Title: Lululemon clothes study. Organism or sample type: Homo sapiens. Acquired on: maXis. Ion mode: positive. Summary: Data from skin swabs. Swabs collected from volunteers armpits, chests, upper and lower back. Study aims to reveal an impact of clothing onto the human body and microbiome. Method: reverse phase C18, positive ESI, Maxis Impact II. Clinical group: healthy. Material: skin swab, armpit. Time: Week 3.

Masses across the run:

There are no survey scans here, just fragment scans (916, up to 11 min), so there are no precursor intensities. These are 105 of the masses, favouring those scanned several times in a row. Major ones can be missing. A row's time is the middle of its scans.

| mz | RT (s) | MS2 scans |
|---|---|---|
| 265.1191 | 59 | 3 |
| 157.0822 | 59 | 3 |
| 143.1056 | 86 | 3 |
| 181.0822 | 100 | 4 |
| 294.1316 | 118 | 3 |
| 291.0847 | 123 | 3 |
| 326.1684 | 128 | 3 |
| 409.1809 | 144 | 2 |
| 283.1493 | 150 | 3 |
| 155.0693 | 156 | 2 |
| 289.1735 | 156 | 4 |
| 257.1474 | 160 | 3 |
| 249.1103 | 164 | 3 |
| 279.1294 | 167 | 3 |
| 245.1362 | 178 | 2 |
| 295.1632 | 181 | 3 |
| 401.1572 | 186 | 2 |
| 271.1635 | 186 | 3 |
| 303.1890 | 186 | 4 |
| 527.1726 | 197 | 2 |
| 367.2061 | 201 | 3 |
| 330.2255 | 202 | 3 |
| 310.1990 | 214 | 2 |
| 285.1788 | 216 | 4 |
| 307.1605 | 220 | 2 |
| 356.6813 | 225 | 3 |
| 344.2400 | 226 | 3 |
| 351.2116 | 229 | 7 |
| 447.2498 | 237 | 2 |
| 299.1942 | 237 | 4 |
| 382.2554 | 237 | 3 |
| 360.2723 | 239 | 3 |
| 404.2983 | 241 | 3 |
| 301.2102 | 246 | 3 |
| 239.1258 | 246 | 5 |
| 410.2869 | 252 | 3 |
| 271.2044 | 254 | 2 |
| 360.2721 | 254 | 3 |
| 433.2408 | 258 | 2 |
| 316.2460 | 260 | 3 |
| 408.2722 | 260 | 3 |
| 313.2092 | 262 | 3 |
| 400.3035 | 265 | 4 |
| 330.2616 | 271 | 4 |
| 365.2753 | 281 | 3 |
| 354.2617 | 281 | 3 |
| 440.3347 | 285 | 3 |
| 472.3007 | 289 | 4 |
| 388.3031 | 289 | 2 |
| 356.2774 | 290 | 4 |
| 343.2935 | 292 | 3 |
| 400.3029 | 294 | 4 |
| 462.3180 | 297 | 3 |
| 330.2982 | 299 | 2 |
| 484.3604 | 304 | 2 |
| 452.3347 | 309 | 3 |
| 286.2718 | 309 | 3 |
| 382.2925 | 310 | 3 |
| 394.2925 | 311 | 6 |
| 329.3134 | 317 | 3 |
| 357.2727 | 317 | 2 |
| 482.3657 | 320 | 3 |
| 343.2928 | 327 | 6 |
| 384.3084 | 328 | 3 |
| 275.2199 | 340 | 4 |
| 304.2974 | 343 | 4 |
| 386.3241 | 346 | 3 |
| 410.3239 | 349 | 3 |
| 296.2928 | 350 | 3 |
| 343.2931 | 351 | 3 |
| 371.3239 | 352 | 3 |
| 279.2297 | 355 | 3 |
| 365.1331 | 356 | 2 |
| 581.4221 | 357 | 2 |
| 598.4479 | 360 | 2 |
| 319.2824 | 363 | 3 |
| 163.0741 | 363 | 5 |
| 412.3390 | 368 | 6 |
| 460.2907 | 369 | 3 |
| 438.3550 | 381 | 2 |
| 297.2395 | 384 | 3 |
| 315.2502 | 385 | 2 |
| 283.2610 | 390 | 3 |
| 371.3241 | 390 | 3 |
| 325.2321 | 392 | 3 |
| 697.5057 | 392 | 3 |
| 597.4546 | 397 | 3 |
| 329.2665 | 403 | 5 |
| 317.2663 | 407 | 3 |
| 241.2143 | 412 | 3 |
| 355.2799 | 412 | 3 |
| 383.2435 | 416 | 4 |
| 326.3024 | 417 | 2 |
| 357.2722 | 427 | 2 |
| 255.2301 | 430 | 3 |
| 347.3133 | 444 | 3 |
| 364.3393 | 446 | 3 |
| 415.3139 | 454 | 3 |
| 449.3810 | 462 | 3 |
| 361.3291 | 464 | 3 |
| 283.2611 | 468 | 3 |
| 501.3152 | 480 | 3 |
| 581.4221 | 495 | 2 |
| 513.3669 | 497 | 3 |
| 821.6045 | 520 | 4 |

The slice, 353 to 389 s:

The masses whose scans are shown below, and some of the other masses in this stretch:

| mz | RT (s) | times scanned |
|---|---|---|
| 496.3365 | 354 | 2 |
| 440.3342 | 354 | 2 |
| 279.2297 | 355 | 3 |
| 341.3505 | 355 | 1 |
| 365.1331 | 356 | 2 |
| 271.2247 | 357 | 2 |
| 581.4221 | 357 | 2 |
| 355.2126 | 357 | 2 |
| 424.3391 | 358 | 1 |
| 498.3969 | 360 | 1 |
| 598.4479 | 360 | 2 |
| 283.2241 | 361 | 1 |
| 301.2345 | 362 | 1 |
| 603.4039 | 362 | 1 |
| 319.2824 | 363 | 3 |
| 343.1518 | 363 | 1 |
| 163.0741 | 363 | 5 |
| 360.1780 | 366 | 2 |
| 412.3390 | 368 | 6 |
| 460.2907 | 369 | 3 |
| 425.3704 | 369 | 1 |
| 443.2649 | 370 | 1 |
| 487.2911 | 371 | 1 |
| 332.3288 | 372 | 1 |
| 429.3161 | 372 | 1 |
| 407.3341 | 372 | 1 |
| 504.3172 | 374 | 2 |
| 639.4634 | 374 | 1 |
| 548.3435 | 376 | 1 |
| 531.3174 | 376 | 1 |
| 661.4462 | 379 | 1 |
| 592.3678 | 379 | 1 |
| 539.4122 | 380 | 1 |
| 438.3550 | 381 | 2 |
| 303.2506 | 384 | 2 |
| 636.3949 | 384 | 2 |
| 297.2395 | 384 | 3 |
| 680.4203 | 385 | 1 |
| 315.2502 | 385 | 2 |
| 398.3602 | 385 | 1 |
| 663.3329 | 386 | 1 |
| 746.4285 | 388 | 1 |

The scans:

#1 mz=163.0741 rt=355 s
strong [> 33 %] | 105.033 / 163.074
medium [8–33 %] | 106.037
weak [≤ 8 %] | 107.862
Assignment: Best ion formula, uncertain: C10H11O2+. (p = 0.52).
Assigned peaks: 163.074 precursor; 105.033 C7H5O+ (loss of C3H6O)
Candidates for C10H10O2 [M+H]+, with the chance of each: Allyl benzoate, C=CCOC(=O)c1ccccc1 (34%); Benzoylacetone, CC(=O)CC(=O)c1ccccc1 (6%); other (60%)

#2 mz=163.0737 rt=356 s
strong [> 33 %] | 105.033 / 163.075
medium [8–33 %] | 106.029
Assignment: Likely formula C10H10O2 ([M+H]+, ion C10H11O2+). (p = 0.75).
Assigned peaks: 163.075 precursor; 105.033 C7H5O+ (loss of C3H6O)
Candidates for C10H10O2 [M+H]+, with the chance of each: Allyl benzoate, C=CCOC(=O)c1ccccc1 (13%); Benzoylacetone, CC(=O)CC(=O)c1ccccc1 (8%); other (79%)

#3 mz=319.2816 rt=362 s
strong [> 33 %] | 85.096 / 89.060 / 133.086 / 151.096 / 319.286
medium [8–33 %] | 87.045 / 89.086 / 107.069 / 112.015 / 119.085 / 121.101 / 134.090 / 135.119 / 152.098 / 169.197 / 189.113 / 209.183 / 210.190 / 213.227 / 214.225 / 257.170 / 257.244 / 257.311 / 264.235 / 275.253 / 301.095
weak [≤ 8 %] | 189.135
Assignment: Likely formula C18H38O4 ([M+H]+, ion C18H39O4+). A better scan would help confirm this. (p = 0.88).
Assigned peaks: 319.286 precursor; 169.197 C12H25+; 151.096 C6H15O4+; 135.119 C10H15+; 121.101 C9H13+; 119.085 C9H11+; 107.069 C4H11O3+; 87.045 C4H7O2+
Candidates for C18H38O4 [M+H]+, with the chance of each: Triethylene Glycol Monododecyl Ether, CCCCCCCCCCCCOCCOCCOCCO (14%); other (86%)

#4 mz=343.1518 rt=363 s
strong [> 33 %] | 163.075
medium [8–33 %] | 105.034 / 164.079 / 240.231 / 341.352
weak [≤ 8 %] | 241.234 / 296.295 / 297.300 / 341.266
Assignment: Tentatively Di(propylene glycol) dibenzoate, CC(COCC(C)OC(=O)c1ccccc1)OC(=O)c1ccccc1 or a related isomer (C20H22O5, [M+H]+). A better scan would help confirm this. (p = 0.69).
Assigned peaks: 163.075 C10H11O2+; 105.034 C7H5O+
Candidates for C20H22O5 [M+H]+, with the chance of each: Di(propylene glycol) dibenzoate, CC(COCC(C)OC(=O)c1ccccc1)OC(=O)c1ccccc1 (29%); 2-(2-benzoyloxypropoxy)propyl benzoate, CC(COC(=O)c1ccccc1)OCC(C)OC(=O)c1ccccc1 (17%); 3-(3-benzoyloxypropoxy)propyl benzoate, O=C(OCCCOCCCOC(=O)c1ccccc1)c1ccccc1 (7%); 3-(2-benzoyloxypropoxy)propyl benzoate, CC(COCCCOC(=O)c1ccccc1)OC(=O)c1ccccc1 (5%); other (42%)

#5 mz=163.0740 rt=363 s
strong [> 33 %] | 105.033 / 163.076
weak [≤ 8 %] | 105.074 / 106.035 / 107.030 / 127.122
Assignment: Best ion formula, uncertain: C10H11O2+. (p = 0.54).
Assigned peaks: 163.076 precursor; 105.033 C7H5O+ (loss of C3H6O)
Candidates for C10H10O2 [M+H]+, with the chance of each: Benzoylacetone, CC(=O)CC(=O)c1ccccc1 (34%); Allyl benzoate, C=CCOC(=O)c1ccccc1 (4%); other (62%)

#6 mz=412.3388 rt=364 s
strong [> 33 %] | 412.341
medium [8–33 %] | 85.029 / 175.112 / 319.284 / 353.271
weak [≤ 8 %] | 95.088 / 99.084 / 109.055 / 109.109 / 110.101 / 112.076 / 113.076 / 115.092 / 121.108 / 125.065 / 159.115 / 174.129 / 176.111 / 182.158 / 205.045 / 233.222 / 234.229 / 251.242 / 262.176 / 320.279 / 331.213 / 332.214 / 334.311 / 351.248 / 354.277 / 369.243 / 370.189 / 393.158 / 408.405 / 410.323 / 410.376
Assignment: Best ion formula, uncertain: C24H46NO4+. A better scan would help confirm this.

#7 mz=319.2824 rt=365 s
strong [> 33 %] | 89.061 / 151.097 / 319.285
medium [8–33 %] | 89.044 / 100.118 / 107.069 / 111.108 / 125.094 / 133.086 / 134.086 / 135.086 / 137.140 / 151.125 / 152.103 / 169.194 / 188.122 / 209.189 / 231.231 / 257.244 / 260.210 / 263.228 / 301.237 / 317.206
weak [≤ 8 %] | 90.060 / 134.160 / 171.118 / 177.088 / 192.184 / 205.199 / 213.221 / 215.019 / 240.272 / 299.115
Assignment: Likely formula C18H38O4 ([M+H]+, ion C18H39O4+). (p = 0.81).
Assigned peaks: 319.285 precursor; 231.231 C14H31O2+ (loss of C4H8O2); 213.221 C14H29O+; 169.194 C12H25+; 151.097 C6H15O4+; 107.069 C4H11O3+
Candidates for C18H38O4 [M+H]+, with the chance of each: Triethylene Glycol Monododecyl Ether, CCCCCCCCCCCCOCCOCCOCCO (22%); other (78%)

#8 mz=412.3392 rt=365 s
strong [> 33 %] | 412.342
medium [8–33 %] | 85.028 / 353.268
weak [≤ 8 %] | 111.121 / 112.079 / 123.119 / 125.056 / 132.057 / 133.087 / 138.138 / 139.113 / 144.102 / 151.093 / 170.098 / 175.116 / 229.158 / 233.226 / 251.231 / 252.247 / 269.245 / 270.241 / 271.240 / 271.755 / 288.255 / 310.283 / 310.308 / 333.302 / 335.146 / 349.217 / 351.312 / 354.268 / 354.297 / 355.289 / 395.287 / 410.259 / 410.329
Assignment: Best ion formula, uncertain: C24H46NO4+. A better scan would help confirm this. (p = 0.89).
Assigned peaks: 412.342 precursor; 354.297 C21H40NO3+ (loss of C3H6O); 354.268 C20H36NO4+ (loss of C4H10); 353.268 C21H37O4+ (loss of C3H9N); 333.302 C19H41O4+ (loss of C5H5N); 310.308 C20H40NO+; 288.255 C16H34NO3+; 270.241 C16H32NO2+; 269.245 C17H33O2+; 233.226 C17H29+; 170.098 C12H12N+; 144.102 C7H14NO2+; 139.113 C9H15O+; 85.028 C4H5O2+

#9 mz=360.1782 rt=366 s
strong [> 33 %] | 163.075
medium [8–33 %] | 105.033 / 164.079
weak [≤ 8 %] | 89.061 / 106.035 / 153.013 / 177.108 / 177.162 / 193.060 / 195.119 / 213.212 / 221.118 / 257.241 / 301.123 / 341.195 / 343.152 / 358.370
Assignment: Comes out with scan 4, and together they fit one molecule, C20H22O5, as [M+H]+ there and [M+NH4]+ here. So this ion is probably C20H26NO5+.
Assigned peaks: 163.075 C10H11O2+; 105.033 C7H5O+

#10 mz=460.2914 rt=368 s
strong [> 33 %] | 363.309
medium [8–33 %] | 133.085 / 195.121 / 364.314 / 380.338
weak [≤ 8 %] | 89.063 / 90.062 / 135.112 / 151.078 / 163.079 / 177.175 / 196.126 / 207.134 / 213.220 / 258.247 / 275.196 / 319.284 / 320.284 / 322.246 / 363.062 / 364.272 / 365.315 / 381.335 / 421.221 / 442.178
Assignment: Tentatively CCCCCCCCCCCCOCCOCCOCCOCCOS(=O)(=O)O or a related isomer (C20H42O8S, [M+NH4]+). (p = 0.62). Likely class: Organic sulfuric acids and derivatives.
Assigned peaks: 363.309 C20H43O5+ (loss of H3NO3S); 133.085 C6H13O3+

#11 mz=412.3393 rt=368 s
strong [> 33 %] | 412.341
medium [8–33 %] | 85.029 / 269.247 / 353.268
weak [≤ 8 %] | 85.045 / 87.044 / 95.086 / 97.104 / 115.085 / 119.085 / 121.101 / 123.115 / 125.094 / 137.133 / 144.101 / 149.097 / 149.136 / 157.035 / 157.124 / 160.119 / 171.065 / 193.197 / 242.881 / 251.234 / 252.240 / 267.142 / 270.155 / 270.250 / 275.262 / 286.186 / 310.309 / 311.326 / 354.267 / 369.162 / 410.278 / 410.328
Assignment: Best ion formula, uncertain: C24H46NO4+. (p = 0.80). Likely class: Fatty Acyls.
Assigned peaks: 412.341 precursor; 354.267 C20H36NO4+ (loss of C4H10); 353.268 C21H37O4+ (loss of C3H9N); 310.309 C20H40NO+; 269.247 C17H33O2+; 251.234 C17H31O+; 193.197 C14H25+; 171.065 C8H11O4+; 149.097 C10H13O+; 144.101 C7H14NO2+; 137.133 C10H17+; 121.101 C9H13+; 119.085 C9H11+; 95.086 C7H11+; 87.044 C4H7O2+; 85.029 C4H5O2+

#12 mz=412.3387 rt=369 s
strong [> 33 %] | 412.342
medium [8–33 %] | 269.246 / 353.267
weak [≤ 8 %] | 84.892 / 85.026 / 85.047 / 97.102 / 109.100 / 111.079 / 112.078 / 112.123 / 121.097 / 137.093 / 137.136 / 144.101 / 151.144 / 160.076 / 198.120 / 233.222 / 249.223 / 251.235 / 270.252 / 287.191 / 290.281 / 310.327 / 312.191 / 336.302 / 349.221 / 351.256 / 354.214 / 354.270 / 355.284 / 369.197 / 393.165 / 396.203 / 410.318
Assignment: Best ion formula, uncertain: C24H46NO4+. (p = 0.69). Likely class: Fatty Acyls.
Assigned peaks: 412.342 precursor; 355.284 C21H39O4+ (loss of C3H7N); 353.267 C21H37O4+ (loss of C3H9N); 269.246 C17H33O2+; 251.235 C17H31O+; 249.223 C17H29O+; 160.076 C10H10NO+; 144.101 C7H14NO2+; 111.079 C7H11O+; 109.100 C8H13+; 97.102 C7H13+

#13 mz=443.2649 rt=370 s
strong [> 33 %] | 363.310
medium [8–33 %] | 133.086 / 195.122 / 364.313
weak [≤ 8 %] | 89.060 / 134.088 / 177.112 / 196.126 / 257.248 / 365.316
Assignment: Appears at about the same time as scan 10, and the two masses fit one molecule, C20H42O8S, as [M+NH4]+ there and [M+H]+ here. [M+H]+ of C20H42O8S; probably CCCCCCCCCCCCOCCOCCOCCOCCOS(=O)(=O)O or a near isomer. (p = 0.75).
Assigned peaks: 363.310 C20H43O5+ (loss of SO3); 133.086 C6H13O3+; 89.060 C4H9O2+

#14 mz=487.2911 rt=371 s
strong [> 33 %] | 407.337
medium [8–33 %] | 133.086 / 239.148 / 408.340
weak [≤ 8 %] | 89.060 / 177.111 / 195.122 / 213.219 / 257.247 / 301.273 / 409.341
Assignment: [M+H]+ of C22H46O9S; probably C12-alkyl-5-ethoxy-sulfate, CCCCCCCCCCCCOCCOCCOCCOCCOCCOS(=O)(=O)O or a near isomer. (p = 0.75).
Assigned peaks: 407.337 C22H47O6+ (loss of SO3); 177.111 C8H17O4+; 133.086 C6H13O3+; 89.060 C4H9O2+

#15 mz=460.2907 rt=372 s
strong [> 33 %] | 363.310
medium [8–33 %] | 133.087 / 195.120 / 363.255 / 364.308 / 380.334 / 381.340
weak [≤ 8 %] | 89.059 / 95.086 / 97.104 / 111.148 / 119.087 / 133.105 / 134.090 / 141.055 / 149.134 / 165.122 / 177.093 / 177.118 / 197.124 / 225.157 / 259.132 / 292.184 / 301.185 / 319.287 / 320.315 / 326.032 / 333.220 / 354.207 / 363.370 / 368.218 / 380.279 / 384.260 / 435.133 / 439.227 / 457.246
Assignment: Elutes with scan 13, and together they fit one molecule, C20H42O8S, as [M+H]+ there and [M+NH4]+ here. So this ion is probably C20H46NO8S+.
Assigned peaks: 384.260 C17H38NO8+ (loss of C3H8S); 364.308 C19H42NO5+ (loss of CH4O3S); 363.310 C20H43O5+ (loss of H3NO3S); 363.255 C19H39O4S+; 319.287 C18H39O4+; 195.120 C12H19S+; 149.134 C11H17+; 141.055 C7H9O3+; 133.105 C7H17S+; 133.087 C6H13O3+; 95.086 C7H11+; 89.059 C4H9O2+

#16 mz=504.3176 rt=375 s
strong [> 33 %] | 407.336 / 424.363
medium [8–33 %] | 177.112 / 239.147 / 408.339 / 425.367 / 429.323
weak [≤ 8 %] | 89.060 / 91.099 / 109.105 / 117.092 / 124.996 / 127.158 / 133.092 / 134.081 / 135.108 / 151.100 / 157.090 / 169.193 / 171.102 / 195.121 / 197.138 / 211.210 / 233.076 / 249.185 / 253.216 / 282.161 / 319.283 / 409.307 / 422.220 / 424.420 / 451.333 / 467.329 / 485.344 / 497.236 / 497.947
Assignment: Elutes with scan 14, and the two masses fit one molecule, C22H46O9S, as [M+H]+ there and [M+NH4]+ here. Tentatively C12-alkyl-5-ethoxy-sulfate, CCCCCCCCCCCCOCCOCCOCCOCCOCCOS(=O)(=O)O or a related isomer (C22H46O9S, [M+NH4]+).

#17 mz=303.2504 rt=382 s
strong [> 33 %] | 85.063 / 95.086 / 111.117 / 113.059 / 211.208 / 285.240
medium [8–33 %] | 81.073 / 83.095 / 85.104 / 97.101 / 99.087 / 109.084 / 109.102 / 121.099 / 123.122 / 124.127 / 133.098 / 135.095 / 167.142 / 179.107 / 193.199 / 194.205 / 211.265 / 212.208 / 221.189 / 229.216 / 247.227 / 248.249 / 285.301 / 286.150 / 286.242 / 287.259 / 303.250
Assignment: Tentatively the lipid MG 14:0 (C17H34O4, [M+H]+). (p = 0.64).
Assigned peaks: 303.250 precursor; 285.240 C17H33O3+ (loss of H2O); 247.227 C14H31O3+ (loss of C3H4O); 229.216 C14H29O2+ (loss of C3H6O2); 221.189 C15H25O+; 211.208 C14H27O+ (loss of C3H8O3); 113.059 C6H9O2+; 111.117 C8H15+; 109.102 C8H13+; 97.101 C7H13+; 95.086 C7H11+; 85.063 C5H9O+

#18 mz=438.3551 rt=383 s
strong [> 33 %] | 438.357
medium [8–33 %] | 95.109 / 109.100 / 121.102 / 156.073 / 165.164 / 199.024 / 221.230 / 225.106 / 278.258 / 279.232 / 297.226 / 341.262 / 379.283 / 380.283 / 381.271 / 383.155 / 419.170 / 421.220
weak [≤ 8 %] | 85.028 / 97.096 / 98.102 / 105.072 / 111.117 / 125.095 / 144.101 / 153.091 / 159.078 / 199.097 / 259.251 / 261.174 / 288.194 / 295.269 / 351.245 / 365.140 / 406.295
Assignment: Best ion formula, uncertain: C26H48NO4+. A better scan would help confirm this.

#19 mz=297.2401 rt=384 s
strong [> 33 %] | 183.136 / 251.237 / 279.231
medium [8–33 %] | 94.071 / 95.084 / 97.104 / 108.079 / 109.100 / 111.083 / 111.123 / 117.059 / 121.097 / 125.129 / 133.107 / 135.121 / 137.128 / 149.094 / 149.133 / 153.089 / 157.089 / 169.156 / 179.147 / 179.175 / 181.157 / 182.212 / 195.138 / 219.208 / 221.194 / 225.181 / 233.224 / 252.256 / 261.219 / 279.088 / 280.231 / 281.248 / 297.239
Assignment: Composition C18H33O3+; not identified further. A better scan would help confirm this. Much of the strong signal is not assigned to this ion.

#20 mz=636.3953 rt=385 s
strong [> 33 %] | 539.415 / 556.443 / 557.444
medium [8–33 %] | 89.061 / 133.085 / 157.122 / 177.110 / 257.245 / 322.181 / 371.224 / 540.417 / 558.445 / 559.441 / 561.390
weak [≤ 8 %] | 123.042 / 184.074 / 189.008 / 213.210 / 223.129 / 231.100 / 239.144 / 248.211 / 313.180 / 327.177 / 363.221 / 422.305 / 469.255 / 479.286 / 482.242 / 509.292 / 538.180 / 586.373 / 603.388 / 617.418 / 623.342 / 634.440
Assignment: Best ion formula, uncertain: C28H62NO12S+. A better scan would help confirm this.

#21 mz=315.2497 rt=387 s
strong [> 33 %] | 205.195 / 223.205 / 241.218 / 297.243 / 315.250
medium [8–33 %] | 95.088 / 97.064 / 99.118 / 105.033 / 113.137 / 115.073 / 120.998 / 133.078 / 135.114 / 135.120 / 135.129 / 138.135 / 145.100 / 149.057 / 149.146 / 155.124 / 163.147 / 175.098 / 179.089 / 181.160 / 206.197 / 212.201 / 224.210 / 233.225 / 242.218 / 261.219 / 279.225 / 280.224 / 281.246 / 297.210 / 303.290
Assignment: Composition C18H35O4+; not identified further. A better scan would help confirm this.

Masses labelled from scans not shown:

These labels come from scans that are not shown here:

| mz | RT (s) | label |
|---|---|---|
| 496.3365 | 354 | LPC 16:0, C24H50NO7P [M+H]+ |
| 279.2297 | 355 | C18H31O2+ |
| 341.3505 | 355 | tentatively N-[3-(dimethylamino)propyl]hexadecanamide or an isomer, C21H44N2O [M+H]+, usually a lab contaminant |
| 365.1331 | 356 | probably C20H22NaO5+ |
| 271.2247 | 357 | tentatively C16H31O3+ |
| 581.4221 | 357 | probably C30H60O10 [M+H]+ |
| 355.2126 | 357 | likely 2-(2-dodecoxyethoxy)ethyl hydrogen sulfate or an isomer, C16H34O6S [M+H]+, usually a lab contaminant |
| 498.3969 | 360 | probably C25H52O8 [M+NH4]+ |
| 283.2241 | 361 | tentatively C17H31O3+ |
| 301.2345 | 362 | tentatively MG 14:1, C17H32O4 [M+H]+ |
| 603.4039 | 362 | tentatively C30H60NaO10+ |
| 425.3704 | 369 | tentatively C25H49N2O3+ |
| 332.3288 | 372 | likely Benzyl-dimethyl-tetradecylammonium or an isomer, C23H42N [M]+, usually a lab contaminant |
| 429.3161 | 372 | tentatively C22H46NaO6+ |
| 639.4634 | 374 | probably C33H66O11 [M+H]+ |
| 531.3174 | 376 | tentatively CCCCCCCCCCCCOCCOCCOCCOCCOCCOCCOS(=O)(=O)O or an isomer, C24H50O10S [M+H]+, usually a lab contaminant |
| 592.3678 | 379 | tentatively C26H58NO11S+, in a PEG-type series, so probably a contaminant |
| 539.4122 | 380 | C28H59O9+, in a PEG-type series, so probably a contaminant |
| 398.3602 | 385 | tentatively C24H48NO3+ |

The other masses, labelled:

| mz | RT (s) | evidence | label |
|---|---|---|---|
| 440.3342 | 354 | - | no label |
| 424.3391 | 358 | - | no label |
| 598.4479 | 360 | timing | probably [M+NH4]+ of the molecule that gives 581.4221 (C30H60O10) |
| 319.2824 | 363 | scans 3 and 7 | probably C18H38O4 [M+H]+ |
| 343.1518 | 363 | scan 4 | tentatively Di(propylene glycol) dibenzoate or an isomer, C20H22O5 [M+H]+, usually a lab contaminant |
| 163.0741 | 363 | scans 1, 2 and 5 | probably C10H10O2 [M+H]+ |
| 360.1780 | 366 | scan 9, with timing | probably [M+NH4]+ of the molecule that gives 343.1518 (tentatively Di(propylene glycol) dibenzoate or an isomer), usually a lab contaminant |
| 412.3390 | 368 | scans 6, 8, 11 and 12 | tentatively C24H46NO4+ |
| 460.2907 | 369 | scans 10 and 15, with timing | probably [M+NH4]+ of the molecule that gives 443.2649 (likely CCCCCCCCCCCCOCCOCCOCCOCCOS(=O)(=O)O or an isomer), usually a lab contaminant |
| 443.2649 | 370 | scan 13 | likely CCCCCCCCCCCCOCCOCCOCCOCCOS(=O)(=O)O or an isomer, C20H42O8S [M+H]+, usually a lab contaminant |
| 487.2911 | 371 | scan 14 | likely C12-alkyl-5-ethoxy-sulfate or an isomer, C22H46O9S [M+H]+, usually a lab contaminant |
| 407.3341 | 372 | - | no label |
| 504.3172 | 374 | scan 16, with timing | probably [M+NH4]+ of the molecule that gives 487.2911 (likely C12-alkyl-5-ethoxy-sulfate or an isomer), usually a lab contaminant |
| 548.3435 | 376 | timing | probably [M+NH4]+ of the molecule that gives 531.3174 (tentatively CCCCCCCCCCCCOCCOCCOCCOCCOCCOCCOS(=O)(=O)O or an isomer), usually a lab contaminant |
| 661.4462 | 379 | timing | probably [M+Na]+ of the molecule that gives 639.4634 (C33H66O11) |
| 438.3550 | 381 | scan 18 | tentatively C26H48NO4+ |
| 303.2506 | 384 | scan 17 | tentatively MG 14:0, C17H34O4 [M+H]+ |
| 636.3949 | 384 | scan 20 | tentatively C28H62NO12S+, in a PEG-type series, so probably a contaminant |
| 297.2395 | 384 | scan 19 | probably C18H33O3+ (the spectrum may be mixed) |
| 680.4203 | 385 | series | likely an ethoxylated polymer, one of a series with steps of C2H4O |
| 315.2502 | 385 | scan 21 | probably C18H35O4+ |
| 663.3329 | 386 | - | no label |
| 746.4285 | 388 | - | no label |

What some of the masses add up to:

- At 357 s, 2 masses probably come from one molecule, C30H60O10: 581.4221 [M+H]+ and 598.4479 [M+NH4]+.
- At 363 s, 2 masses probably come from one molecule, tentatively Di(propylene glycol) dibenzoate or an isomer (C20H22O5), usually a lab contaminant: 343.1518 [M+H]+ and 360.1780 [M+NH4]+.
- At 370 s, 2 masses probably come from one molecule, likely CCCCCCCCCCCCOCCOCCOCCOCCOS(=O)(=O)O or an isomer (C20H42O8S), usually a lab contaminant: 443.2649 [M+H]+ and 460.2907 [M+NH4]+.
- At 371 s, 2 masses probably come from one molecule, likely C12-alkyl-5-ethoxy-sulfate or an isomer (C22H46O9S), usually a lab contaminant: 487.2911 [M+H]+ and 504.3172 [M+NH4]+.
- At 374 s, 2 masses probably come from one molecule, C33H66O11: 639.4634 [M+H]+ and 661.4462 [M+Na]+.
- At 376 s, 2 masses probably come from one molecule, tentatively CCCCCCCCCCCCOCCOCCOCCOCCOCCOCCOS(=O)(=O)O or an isomer (C24H50O10S), usually a lab contaminant: 531.3174 [M+H]+ and 548.3435 [M+NH4]+.